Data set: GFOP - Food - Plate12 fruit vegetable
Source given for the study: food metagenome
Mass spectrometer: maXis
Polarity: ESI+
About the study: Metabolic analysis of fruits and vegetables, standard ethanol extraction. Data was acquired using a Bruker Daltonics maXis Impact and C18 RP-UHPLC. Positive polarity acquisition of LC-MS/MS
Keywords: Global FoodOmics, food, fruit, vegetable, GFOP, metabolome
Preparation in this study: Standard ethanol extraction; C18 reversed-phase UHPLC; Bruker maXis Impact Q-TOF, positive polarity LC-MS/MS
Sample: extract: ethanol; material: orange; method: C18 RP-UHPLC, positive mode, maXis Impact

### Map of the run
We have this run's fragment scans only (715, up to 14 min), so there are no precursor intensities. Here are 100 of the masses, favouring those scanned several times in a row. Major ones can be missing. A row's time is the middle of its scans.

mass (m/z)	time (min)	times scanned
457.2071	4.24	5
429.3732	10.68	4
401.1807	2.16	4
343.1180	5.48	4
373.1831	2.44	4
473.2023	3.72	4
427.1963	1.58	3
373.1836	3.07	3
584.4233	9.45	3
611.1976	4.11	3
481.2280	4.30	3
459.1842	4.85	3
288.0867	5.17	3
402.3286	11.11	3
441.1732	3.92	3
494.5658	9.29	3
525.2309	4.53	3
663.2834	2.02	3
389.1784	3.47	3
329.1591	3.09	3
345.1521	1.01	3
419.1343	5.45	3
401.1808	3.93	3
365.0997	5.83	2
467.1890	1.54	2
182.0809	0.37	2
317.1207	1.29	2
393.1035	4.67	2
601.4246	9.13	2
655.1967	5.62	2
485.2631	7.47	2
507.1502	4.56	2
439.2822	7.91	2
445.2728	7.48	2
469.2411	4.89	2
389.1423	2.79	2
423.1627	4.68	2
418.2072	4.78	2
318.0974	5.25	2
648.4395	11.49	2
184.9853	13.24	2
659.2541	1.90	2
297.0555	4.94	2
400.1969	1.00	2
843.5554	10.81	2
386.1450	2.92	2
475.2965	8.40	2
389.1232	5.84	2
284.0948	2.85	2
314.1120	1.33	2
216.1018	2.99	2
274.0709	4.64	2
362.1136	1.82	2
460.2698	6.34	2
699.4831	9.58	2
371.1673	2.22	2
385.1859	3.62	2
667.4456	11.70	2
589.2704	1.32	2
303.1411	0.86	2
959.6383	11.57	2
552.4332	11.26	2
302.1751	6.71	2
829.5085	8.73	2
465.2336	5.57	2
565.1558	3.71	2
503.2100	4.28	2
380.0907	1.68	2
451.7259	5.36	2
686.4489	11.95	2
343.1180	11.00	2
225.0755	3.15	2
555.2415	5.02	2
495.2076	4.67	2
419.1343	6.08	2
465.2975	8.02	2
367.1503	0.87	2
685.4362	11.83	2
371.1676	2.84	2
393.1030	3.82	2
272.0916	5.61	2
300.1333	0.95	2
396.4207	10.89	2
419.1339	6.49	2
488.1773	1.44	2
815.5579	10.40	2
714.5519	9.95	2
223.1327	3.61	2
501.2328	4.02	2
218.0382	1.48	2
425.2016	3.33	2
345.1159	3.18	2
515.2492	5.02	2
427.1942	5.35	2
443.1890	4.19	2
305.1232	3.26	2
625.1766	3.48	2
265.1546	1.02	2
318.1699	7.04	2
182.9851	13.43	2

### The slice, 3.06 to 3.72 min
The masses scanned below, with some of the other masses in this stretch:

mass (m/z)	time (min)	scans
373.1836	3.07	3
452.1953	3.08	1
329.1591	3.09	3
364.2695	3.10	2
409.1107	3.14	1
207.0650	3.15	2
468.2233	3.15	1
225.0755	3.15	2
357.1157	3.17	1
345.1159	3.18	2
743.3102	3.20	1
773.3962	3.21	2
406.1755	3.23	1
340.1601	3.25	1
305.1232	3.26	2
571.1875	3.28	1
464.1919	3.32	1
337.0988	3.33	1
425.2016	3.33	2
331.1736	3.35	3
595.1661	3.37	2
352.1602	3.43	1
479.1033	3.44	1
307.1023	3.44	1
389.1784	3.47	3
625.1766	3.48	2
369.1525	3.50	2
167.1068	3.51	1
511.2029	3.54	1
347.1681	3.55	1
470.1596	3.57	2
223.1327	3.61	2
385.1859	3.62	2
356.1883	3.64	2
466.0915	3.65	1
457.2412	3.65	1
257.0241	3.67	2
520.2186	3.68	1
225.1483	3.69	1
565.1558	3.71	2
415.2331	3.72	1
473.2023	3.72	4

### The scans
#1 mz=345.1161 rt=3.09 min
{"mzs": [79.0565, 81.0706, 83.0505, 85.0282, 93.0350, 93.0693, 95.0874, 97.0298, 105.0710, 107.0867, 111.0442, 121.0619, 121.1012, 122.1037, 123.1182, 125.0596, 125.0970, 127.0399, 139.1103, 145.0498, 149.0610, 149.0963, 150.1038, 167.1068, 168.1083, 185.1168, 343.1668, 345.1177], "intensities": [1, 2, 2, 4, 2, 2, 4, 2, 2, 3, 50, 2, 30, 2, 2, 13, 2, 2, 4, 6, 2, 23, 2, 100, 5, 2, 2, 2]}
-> Tentative composition C13H22NaO9+. This scan alone may not settle the call.
Assigned peaks: 111.0442 = C6H7O2+; 121.1012 = C9H13+; 125.0596 = C7H9O2+; 145.0498 = C6H9O4+; 149.0963 = C10H13O+; 167.1068 = C10H15O2+; 345.1177 = C13H22NaO9+ (precursor)

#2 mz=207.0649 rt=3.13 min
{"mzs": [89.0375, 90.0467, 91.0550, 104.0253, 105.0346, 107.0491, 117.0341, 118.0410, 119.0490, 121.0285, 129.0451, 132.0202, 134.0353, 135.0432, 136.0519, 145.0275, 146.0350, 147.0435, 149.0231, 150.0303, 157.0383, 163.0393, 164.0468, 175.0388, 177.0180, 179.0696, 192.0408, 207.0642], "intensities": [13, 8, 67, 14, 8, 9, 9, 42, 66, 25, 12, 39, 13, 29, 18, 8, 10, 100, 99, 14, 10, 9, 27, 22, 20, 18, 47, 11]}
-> Ion formula C11H11O4+; adduct and structure open. May be an in-source fragment.
Assigned peaks: 91.0550 = C7H7+; 104.0253 = C7H4O+•; 107.0491 = C7H7O+; 117.0341 = C8H5O+ loss of C3H6O3; 118.0410 = C8H6O+•; 119.0490 = C8H7O+ loss of C3H4O3; 121.0285 = C7H5O2+ loss of C4H6O2; 134.0353 = C8H6O2+•; 135.0432 = C8H7O2+ loss of C3H4O2; 136.0519 = C8H8O2+•; 145.0275 = C9H5O2+ loss of C2H6O2; 147.0435 = C9H7O2+ loss of C2H4O2; 149.0231 = C8H5O3+ loss of C3H6O; 150.0303 = C8H6O3+•; 163.0393 = C9H7O3+ loss of C2H4O; 164.0468 = C9H8O3+•; 175.0388 = C10H7O3+ loss of CH4O; 177.0180 = C9H5O4+ loss of C2H6; 179.0696 = C10H11O3+ loss of CO; 192.0408 = C10H8O4+•; 207.0642 = C11H11O4+ (precursor)

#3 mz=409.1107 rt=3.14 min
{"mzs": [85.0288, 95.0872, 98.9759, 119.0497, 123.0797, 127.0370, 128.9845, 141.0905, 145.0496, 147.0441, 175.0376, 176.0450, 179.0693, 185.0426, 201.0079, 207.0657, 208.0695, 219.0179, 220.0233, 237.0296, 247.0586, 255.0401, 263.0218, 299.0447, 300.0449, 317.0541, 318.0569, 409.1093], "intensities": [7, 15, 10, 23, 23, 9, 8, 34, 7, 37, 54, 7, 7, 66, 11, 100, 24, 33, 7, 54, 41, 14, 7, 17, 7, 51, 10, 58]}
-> Ion C17H22NaO10+, likely [M+Na]+ of C17H22O10; structure open. Likely class: Cinnamic acids and derivatives.
Assigned peaks: 85.0288 = C4H5O2+; 119.0497 = C8H7O+; 123.0797 = C8H11O+; 127.0370 = C4H8NaO3+; 141.0905 = C8H13O2+; 145.0496 = C6H9O4+; 147.0441 = C9H7O2+; 179.0693 = C10H11O3+; 185.0426 = C6H10NaO5+; 207.0657 = C11H11O4+; 247.0586 = C11H12NaO5+; 409.1093 = C17H22NaO10+ (precursor)

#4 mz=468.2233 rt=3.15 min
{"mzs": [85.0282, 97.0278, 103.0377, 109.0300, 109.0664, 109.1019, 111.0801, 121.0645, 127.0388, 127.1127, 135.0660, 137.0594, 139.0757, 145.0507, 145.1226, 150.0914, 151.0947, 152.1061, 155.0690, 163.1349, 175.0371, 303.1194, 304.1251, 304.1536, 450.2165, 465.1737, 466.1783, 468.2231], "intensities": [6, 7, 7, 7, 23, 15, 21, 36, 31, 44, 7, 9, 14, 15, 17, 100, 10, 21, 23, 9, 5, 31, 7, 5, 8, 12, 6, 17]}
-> Small ions: 150.0914 C9H12NO+, 145.1226 C8H17O2+, 145.0507 C7H5N4+, 139.0757 C8H11O2+, 127.0388 C6H7O3+, 109.1019 C8H13+, 85.0282 C4H5O2+. No confident formula. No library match.

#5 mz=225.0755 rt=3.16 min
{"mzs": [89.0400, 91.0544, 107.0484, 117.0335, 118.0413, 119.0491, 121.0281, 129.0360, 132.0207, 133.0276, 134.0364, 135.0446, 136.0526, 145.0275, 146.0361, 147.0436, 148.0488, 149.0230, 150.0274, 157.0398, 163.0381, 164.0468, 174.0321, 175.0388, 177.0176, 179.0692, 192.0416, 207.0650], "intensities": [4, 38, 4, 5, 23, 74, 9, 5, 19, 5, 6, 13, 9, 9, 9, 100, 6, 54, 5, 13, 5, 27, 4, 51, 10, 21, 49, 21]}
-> Putatively Sinapic acid (C11H12O5, [M+H]+): COc1cc(C=CC(=O)O)cc(OC)c1O No standard was run, so an isomer is possible.
Assigned peaks: 91.0544 = C7H7+ benzyl/tropylium; 107.0484 = C7H7O+; 117.0335 = C8H5O+; 118.0413 = C8H6O+•; 119.0491 = C8H7O+; 121.0281 = C7H5O2+; 135.0446 = C8H7O2+ loss of C3H6O3; 145.0275 = C9H5O2+; 147.0436 = C9H7O2+ coumaroyl acylium; 149.0230 = C8H5O3+ loss of C3H8O2; 163.0381 = C9H7O3+ caffeoyl acylium; 164.0468 = C9H8O3+•; 175.0388 = C10H7O3+; 177.0176 = C9H5O4+; 192.0416 = C10H8O4+•; 207.0650 = C11H11O4+ loss of H2O

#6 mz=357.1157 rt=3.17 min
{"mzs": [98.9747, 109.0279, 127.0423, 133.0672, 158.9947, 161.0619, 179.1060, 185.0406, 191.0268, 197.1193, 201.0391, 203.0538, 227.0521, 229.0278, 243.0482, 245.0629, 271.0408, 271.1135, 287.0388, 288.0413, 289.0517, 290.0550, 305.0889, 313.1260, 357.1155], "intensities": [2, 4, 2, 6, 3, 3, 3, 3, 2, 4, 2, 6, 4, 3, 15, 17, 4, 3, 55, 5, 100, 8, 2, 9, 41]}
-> Tentative composition C14H22NaO9+. Another ion of the same compound would help confirm this.
Assigned peaks: 109.0279 = C6H5O2+; 227.0521 = C8H12NaO6+; 243.0482 = C8H12NaO7+; 245.0629 = C8H14NaO7+; 289.0517 = C9H14NaO9+ loss of C5H8; 313.1260 = C13H22NaO7+ loss of CO2; 357.1155 = C14H22NaO9+ (precursor)

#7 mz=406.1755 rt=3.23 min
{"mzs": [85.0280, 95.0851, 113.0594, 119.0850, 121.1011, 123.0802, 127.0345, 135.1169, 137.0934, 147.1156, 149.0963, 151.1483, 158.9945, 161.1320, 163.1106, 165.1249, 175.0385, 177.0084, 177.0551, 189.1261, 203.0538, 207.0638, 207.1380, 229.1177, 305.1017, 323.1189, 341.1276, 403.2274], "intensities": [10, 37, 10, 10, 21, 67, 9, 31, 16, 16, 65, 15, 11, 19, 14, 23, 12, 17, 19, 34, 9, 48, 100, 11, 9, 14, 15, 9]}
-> Small ions: 161.1320 C12H17+, 151.1483 C11H19+, 149.0963 C10H13O+, 135.1169 C10H15+, 123.0802 C8H11O+, 121.1011 C9H13+, 119.0850 C9H11+, 113.0594 C6H9O2+, 95.0851 C7H11+, 85.0280 C4H5O2+. Formula candidates: C23H24N3O4+, score 0.13. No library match.

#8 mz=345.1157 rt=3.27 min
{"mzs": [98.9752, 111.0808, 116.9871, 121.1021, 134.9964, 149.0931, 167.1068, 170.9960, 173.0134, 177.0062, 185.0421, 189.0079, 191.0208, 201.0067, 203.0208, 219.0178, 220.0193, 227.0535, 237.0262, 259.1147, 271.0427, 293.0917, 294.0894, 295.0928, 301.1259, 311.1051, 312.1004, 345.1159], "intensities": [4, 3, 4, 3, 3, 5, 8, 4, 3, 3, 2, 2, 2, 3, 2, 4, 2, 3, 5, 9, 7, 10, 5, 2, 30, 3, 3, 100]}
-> Tentative composition C13H22NaO9+.
Assigned peaks: 111.0808 = C7H11O+; 121.1021 = C9H13+; 149.0931 = C8H14NaO+; 167.1068 = C10H15O2+; 185.0421 = C6H10NaO5+; 227.0535 = C8H12NaO6+; 259.1147 = C10H20NaO6+ loss of C3H2O3; 271.0427 = C9H12NaO8+ loss of C4H10O; 301.1259 = C12H22NaO7+ loss of CO2; 345.1159 = C13H22NaO9+ (precursor)

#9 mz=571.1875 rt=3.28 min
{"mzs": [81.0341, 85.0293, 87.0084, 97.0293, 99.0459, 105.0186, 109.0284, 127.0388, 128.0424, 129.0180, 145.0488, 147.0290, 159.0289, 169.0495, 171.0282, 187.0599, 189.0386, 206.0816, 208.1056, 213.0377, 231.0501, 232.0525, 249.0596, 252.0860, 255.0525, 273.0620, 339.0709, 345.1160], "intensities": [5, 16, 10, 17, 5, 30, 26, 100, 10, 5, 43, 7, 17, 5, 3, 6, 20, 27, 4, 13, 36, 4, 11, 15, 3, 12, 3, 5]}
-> Tentative composition C22H35O17+.
Assigned peaks: 81.0341 = C5H5O+; 85.0293 = C4H5O2+; 87.0084 = C3H3O3+; 97.0293 = C5H5O2+; 105.0186 = C3H5O4+; 109.0284 = C6H5O2+; 127.0388 = C6H7O3+; 129.0180 = C5H5O4+; 145.0488 = C6H9O4+; 147.0290 = C5H7O5+; 159.0289 = C6H7O5+; 169.0495 = C8H9O4+; 187.0599 = C8H11O5+; 189.0386 = C7H9O6+; 231.0501 = C9H11O7+; 249.0596 = C9H13O8+

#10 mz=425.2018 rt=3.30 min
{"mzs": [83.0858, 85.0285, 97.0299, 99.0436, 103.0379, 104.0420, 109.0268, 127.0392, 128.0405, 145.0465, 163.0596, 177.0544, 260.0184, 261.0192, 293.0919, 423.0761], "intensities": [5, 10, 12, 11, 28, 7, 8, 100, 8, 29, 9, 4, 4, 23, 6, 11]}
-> Small ions: 127.0392 C6H7O3+, 85.0285 C4H5O2+, 83.0858 C6H11+. No confident formula. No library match.

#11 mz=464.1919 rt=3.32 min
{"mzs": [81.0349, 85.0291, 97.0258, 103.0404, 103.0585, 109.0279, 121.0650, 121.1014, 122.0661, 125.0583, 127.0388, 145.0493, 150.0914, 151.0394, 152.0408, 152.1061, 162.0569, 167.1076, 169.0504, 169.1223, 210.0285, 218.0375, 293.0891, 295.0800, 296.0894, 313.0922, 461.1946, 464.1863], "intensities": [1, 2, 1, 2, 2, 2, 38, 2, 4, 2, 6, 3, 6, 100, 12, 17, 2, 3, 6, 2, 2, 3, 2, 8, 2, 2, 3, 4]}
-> Small ions: 150.0914 C9H12NO+, 127.0388 C6H7O3+, 121.0650 C8H9O+. No confident formula. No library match.

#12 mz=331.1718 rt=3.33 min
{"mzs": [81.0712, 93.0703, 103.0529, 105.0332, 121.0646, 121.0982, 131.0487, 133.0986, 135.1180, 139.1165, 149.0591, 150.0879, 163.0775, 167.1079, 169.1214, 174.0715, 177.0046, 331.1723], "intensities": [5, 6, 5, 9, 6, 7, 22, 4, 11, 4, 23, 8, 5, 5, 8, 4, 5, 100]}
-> Small ions: 121.0646 C8H9O+, 93.0703 C7H9+. No confident formula. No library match.

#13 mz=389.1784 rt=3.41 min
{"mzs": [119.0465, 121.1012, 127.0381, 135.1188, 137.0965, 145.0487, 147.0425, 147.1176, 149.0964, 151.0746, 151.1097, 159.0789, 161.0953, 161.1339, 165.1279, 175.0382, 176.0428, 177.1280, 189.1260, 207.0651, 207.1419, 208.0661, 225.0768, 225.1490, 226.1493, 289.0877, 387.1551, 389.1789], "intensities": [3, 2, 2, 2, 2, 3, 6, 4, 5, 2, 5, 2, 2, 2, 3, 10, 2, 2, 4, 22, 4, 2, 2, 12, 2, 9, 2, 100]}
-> Small ions: 165.1279 C11H17O+, 149.0964 C10H13O+, 137.0965 C9H13O+, 121.1012 C9H13+. No confident formula. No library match.

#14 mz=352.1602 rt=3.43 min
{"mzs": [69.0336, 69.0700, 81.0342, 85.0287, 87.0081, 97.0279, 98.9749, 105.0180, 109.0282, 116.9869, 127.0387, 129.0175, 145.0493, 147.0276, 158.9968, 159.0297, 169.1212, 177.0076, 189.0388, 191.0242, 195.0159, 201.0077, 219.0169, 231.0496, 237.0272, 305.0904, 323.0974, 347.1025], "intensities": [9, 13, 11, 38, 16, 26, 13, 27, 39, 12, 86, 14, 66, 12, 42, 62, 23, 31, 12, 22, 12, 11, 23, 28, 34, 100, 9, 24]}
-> Ion C14H26NO9+, likely [M+NH4]+ of C14H22O9; structure open.
Assigned peaks: 69.0336 = C4H5O+; 69.0700 = C5H9+; 81.0342 = C5H5O+; 85.0287 = C4H5O2+; 87.0081 = C3H3O3+; 97.0279 = C5H5O2+; 105.0180 = C3H5O4+; 109.0282 = C6H5O2+; 127.0387 = C6H7O3+; 129.0175 = C5H5O4+; 145.0493 = C6H9O4+; 159.0297 = C6H7O5+; 189.0388 = C7H9O6+

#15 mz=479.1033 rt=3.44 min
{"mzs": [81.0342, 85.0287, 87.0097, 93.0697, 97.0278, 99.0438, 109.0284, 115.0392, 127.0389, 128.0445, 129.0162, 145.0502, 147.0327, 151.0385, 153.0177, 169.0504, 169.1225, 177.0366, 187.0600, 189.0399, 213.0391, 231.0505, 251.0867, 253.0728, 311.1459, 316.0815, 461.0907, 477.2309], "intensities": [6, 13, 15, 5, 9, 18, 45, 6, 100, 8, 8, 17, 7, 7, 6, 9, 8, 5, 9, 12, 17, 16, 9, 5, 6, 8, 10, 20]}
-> Ion C18H23O15+, likely [M+H]+ of C18H22O15; structure open.
Assigned peaks: 81.0342 = C5H5O+; 85.0287 = C4H5O2+; 93.0697 = C7H9+; 97.0278 = C5H5O2+; 99.0438 = C5H7O2+; 109.0284 = C6H5O2+; 115.0392 = C5H7O3+; 127.0389 = C6H7O3+; 145.0502 = C6H9O4+; 151.0385 = C8H7O3+; 153.0177 = C7H5O4+; 169.0504 = C8H9O4+; 169.1225 = C10H17O2+; 187.0600 = C8H11O5+; 189.0399 = C7H9O6+; 213.0391 = C9H9O6+; 231.0505 = C9H11O7+; 461.0907 = C18H21O14+ loss of H2O

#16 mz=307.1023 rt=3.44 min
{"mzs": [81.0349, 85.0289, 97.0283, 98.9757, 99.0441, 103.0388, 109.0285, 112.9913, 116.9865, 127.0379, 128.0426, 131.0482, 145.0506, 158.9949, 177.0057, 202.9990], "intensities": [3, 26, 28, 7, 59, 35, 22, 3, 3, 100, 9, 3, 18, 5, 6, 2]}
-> Tentative composition C12H19O9+. This spectrum alone may not be enough to confirm it.
Possible structures (probability): CC(O)(CC(=O)O)CC(=O)OCC1OC(O)C(O)C(O)C1O as [M+H-H2O]+, p=0.28; OCC1=CC(O)C(O)C(OC2C(CO)OC(O)C(O)C2O)O1 as [M+H-H2O]+, p=0.03; CC(=O)OCC1OC(OC2COC(=O)C2)C(O)C(O)C1O as [M+H]+ (in silico), p=0.03; other, p=0.66
Assigned peaks: 85.0289 = C4H5O2+; 97.0283 = C5H5O2+; 99.0441 = C5H7O2+; 103.0388 = C4H7O3+; 109.0285 = C6H5O2+; 127.0379 = C6H7O3+

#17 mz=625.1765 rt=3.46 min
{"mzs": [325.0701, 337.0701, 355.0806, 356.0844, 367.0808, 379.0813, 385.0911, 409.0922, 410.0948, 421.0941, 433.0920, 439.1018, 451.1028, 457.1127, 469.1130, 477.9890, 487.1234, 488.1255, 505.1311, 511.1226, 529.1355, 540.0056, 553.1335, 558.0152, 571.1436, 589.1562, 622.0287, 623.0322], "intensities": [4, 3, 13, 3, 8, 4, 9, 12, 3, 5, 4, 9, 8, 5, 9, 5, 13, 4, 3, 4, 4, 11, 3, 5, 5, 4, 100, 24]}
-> Ion formula C28H33O16+; adduct and structure open. Some main peaks are unassigned, so the spectrum may be mixed.

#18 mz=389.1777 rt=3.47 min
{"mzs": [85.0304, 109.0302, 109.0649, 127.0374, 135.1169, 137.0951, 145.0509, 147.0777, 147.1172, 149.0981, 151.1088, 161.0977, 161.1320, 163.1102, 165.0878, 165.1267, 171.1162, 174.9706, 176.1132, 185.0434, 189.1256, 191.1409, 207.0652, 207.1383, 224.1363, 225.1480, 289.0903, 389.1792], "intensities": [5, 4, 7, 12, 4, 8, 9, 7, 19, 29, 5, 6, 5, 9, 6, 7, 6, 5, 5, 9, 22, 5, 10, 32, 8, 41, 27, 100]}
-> Small ions: 171.1162 C13H15+, 161.1320 C12H17+, 147.1172 C11H15+, 145.0509 C7H5N4+, 135.1169 C10H15+, 109.0649 C7H9O+. No confident formula. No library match.

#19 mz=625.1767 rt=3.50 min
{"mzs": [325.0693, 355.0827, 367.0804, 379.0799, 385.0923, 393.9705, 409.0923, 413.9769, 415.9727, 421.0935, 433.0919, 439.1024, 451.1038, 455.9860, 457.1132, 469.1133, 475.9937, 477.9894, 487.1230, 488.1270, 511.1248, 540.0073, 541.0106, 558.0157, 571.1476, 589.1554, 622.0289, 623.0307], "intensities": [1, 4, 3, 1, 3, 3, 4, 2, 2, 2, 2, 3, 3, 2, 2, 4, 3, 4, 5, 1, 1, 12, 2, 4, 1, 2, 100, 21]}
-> Ion formula C28H33O16+; adduct and structure open. Some main peaks are unassigned, so the spectrum may be mixed.

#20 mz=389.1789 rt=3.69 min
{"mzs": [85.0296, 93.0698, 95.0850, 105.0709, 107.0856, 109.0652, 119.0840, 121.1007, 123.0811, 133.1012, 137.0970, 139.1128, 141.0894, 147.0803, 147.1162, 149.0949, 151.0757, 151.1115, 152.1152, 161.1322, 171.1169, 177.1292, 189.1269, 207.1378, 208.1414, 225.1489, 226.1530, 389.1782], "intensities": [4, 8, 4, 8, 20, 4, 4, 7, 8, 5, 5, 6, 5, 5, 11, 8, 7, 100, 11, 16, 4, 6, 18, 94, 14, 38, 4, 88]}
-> Small ions: 161.1322 C12H17+, 151.1115 C10H15O+, 151.0757 C9H11O2+, 147.1162 C11H15+, 123.0811 C8H11O+, 121.1007 C9H13+, 107.0856 C8H11+, 93.0698 C7H9+. No confident formula. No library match.

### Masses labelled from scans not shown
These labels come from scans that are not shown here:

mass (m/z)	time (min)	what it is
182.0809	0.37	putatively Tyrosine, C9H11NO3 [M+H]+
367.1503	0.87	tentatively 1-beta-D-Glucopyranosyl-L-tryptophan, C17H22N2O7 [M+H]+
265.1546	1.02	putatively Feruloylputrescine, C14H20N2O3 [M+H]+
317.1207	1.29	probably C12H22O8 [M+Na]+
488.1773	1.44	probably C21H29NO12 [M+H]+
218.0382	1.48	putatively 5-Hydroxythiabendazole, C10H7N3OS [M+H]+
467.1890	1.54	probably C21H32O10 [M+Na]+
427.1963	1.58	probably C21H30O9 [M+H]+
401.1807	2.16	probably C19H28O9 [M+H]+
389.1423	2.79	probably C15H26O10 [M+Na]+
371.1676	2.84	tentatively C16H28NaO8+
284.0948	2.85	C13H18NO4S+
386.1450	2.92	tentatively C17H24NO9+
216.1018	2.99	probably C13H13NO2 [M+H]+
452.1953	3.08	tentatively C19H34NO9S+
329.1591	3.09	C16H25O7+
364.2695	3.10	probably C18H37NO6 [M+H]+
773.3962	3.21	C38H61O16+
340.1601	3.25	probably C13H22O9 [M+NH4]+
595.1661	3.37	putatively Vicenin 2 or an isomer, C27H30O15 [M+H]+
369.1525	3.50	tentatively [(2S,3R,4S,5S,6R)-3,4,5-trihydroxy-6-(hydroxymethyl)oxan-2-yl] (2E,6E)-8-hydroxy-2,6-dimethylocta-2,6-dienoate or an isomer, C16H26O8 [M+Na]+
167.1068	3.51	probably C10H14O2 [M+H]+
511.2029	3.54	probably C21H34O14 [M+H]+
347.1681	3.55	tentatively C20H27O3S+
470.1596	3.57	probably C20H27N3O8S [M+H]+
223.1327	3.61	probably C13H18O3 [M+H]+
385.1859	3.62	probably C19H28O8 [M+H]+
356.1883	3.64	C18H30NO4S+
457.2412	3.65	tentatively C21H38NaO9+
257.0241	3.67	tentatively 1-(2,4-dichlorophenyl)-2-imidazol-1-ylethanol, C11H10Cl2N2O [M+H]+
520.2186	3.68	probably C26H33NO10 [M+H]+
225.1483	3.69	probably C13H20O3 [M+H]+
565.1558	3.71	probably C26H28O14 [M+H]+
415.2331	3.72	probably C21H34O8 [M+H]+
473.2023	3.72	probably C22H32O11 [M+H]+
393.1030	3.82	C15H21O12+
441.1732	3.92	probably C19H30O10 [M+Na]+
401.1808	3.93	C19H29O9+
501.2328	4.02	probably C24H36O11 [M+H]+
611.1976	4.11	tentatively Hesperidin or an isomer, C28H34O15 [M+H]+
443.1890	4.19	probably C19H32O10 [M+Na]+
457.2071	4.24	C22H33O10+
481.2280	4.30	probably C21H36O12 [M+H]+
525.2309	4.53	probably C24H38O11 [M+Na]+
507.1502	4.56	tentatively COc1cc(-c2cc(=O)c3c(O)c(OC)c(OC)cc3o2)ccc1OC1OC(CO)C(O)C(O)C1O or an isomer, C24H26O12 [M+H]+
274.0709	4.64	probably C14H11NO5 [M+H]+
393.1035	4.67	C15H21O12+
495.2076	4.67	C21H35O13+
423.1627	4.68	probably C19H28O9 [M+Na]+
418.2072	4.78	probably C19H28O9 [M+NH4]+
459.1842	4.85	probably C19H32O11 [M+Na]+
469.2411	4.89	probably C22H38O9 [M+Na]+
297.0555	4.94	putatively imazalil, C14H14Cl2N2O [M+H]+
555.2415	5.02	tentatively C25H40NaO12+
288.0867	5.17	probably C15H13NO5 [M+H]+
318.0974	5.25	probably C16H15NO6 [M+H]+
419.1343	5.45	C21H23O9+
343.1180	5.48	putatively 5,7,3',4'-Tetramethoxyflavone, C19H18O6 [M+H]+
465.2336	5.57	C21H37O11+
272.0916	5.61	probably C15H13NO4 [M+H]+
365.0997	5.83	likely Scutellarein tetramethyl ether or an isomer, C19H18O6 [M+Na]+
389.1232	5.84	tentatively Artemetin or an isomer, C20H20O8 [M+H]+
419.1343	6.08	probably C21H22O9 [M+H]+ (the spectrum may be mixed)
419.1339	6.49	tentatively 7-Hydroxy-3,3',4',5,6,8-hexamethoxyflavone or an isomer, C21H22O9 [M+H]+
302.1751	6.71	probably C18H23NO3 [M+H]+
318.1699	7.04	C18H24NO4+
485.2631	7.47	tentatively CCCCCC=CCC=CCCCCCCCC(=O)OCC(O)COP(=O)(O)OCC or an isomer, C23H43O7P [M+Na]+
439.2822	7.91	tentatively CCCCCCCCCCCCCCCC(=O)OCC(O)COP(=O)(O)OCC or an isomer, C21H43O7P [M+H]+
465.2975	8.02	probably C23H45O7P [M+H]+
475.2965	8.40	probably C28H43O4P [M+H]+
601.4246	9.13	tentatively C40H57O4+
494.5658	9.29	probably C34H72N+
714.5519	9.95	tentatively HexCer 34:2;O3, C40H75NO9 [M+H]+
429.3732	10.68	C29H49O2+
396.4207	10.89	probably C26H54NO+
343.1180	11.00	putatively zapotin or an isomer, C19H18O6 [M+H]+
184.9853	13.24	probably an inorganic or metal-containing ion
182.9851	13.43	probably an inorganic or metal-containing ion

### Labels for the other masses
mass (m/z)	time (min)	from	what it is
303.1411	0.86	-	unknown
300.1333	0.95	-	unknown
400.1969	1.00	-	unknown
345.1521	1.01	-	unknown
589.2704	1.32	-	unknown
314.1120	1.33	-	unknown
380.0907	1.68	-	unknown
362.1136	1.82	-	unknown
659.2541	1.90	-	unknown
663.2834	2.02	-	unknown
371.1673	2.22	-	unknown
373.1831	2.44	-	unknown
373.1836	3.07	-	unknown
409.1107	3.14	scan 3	probably C17H22O10 [M+Na]+
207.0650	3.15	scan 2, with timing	probably [M+H-H2O]+ of the molecule that gives 225.0755 (putatively Sinapic acid)
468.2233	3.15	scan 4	unknown
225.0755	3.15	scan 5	putatively Sinapic acid, C11H12O5 [M+H]+
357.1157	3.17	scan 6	tentatively C14H22NaO9+
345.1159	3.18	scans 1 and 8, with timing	probably [M+Na]+ of the molecule that gives 340.1601 (C13H22O9)
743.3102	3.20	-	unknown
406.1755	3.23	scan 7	unknown
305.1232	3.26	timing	probably [M+H-H2O]+ of the molecule that gives 340.1601 (C13H22O9)
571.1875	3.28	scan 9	tentatively C22H35O17+
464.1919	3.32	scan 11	unknown
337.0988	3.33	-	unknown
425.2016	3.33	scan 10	unknown
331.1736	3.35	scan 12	unknown
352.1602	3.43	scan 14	probably C14H22O9 [M+NH4]+
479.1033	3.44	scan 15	probably C18H22O15 [M+H]+
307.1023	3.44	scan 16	tentatively C12H19O9+
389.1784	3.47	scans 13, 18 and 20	unknown
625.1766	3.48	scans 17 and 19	probably C28H33O16+ (the spectrum may be mixed)
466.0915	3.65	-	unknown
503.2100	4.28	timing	probably [M+Na]+ of the molecule that gives 481.2280 (C21H36O12)
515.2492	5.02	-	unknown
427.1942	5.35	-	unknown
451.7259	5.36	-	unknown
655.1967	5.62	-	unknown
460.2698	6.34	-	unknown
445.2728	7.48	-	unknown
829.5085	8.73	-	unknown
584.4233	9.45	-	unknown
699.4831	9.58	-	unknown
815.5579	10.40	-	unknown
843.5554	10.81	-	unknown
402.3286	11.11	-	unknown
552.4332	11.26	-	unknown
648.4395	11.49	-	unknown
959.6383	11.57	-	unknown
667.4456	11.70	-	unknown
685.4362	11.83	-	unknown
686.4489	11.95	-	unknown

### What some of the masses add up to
- At 3.15 min, 2 masses probably come from one molecule, putatively Sinapic acid (C11H12O5): 225.0755 [M+H]+ and 207.0650 [M+H-H2O]+.
- At 3.25 min, 3 masses probably come from one molecule, C13H22O9: 340.1601 [M+NH4]+, 345.1159 [M+Na]+ and 305.1232 [M+H-H2O]+.
- At 4.30 min, 2 masses probably come from one molecule, C21H36O12: 481.2280 [M+H]+ and 503.2100 [M+Na]+.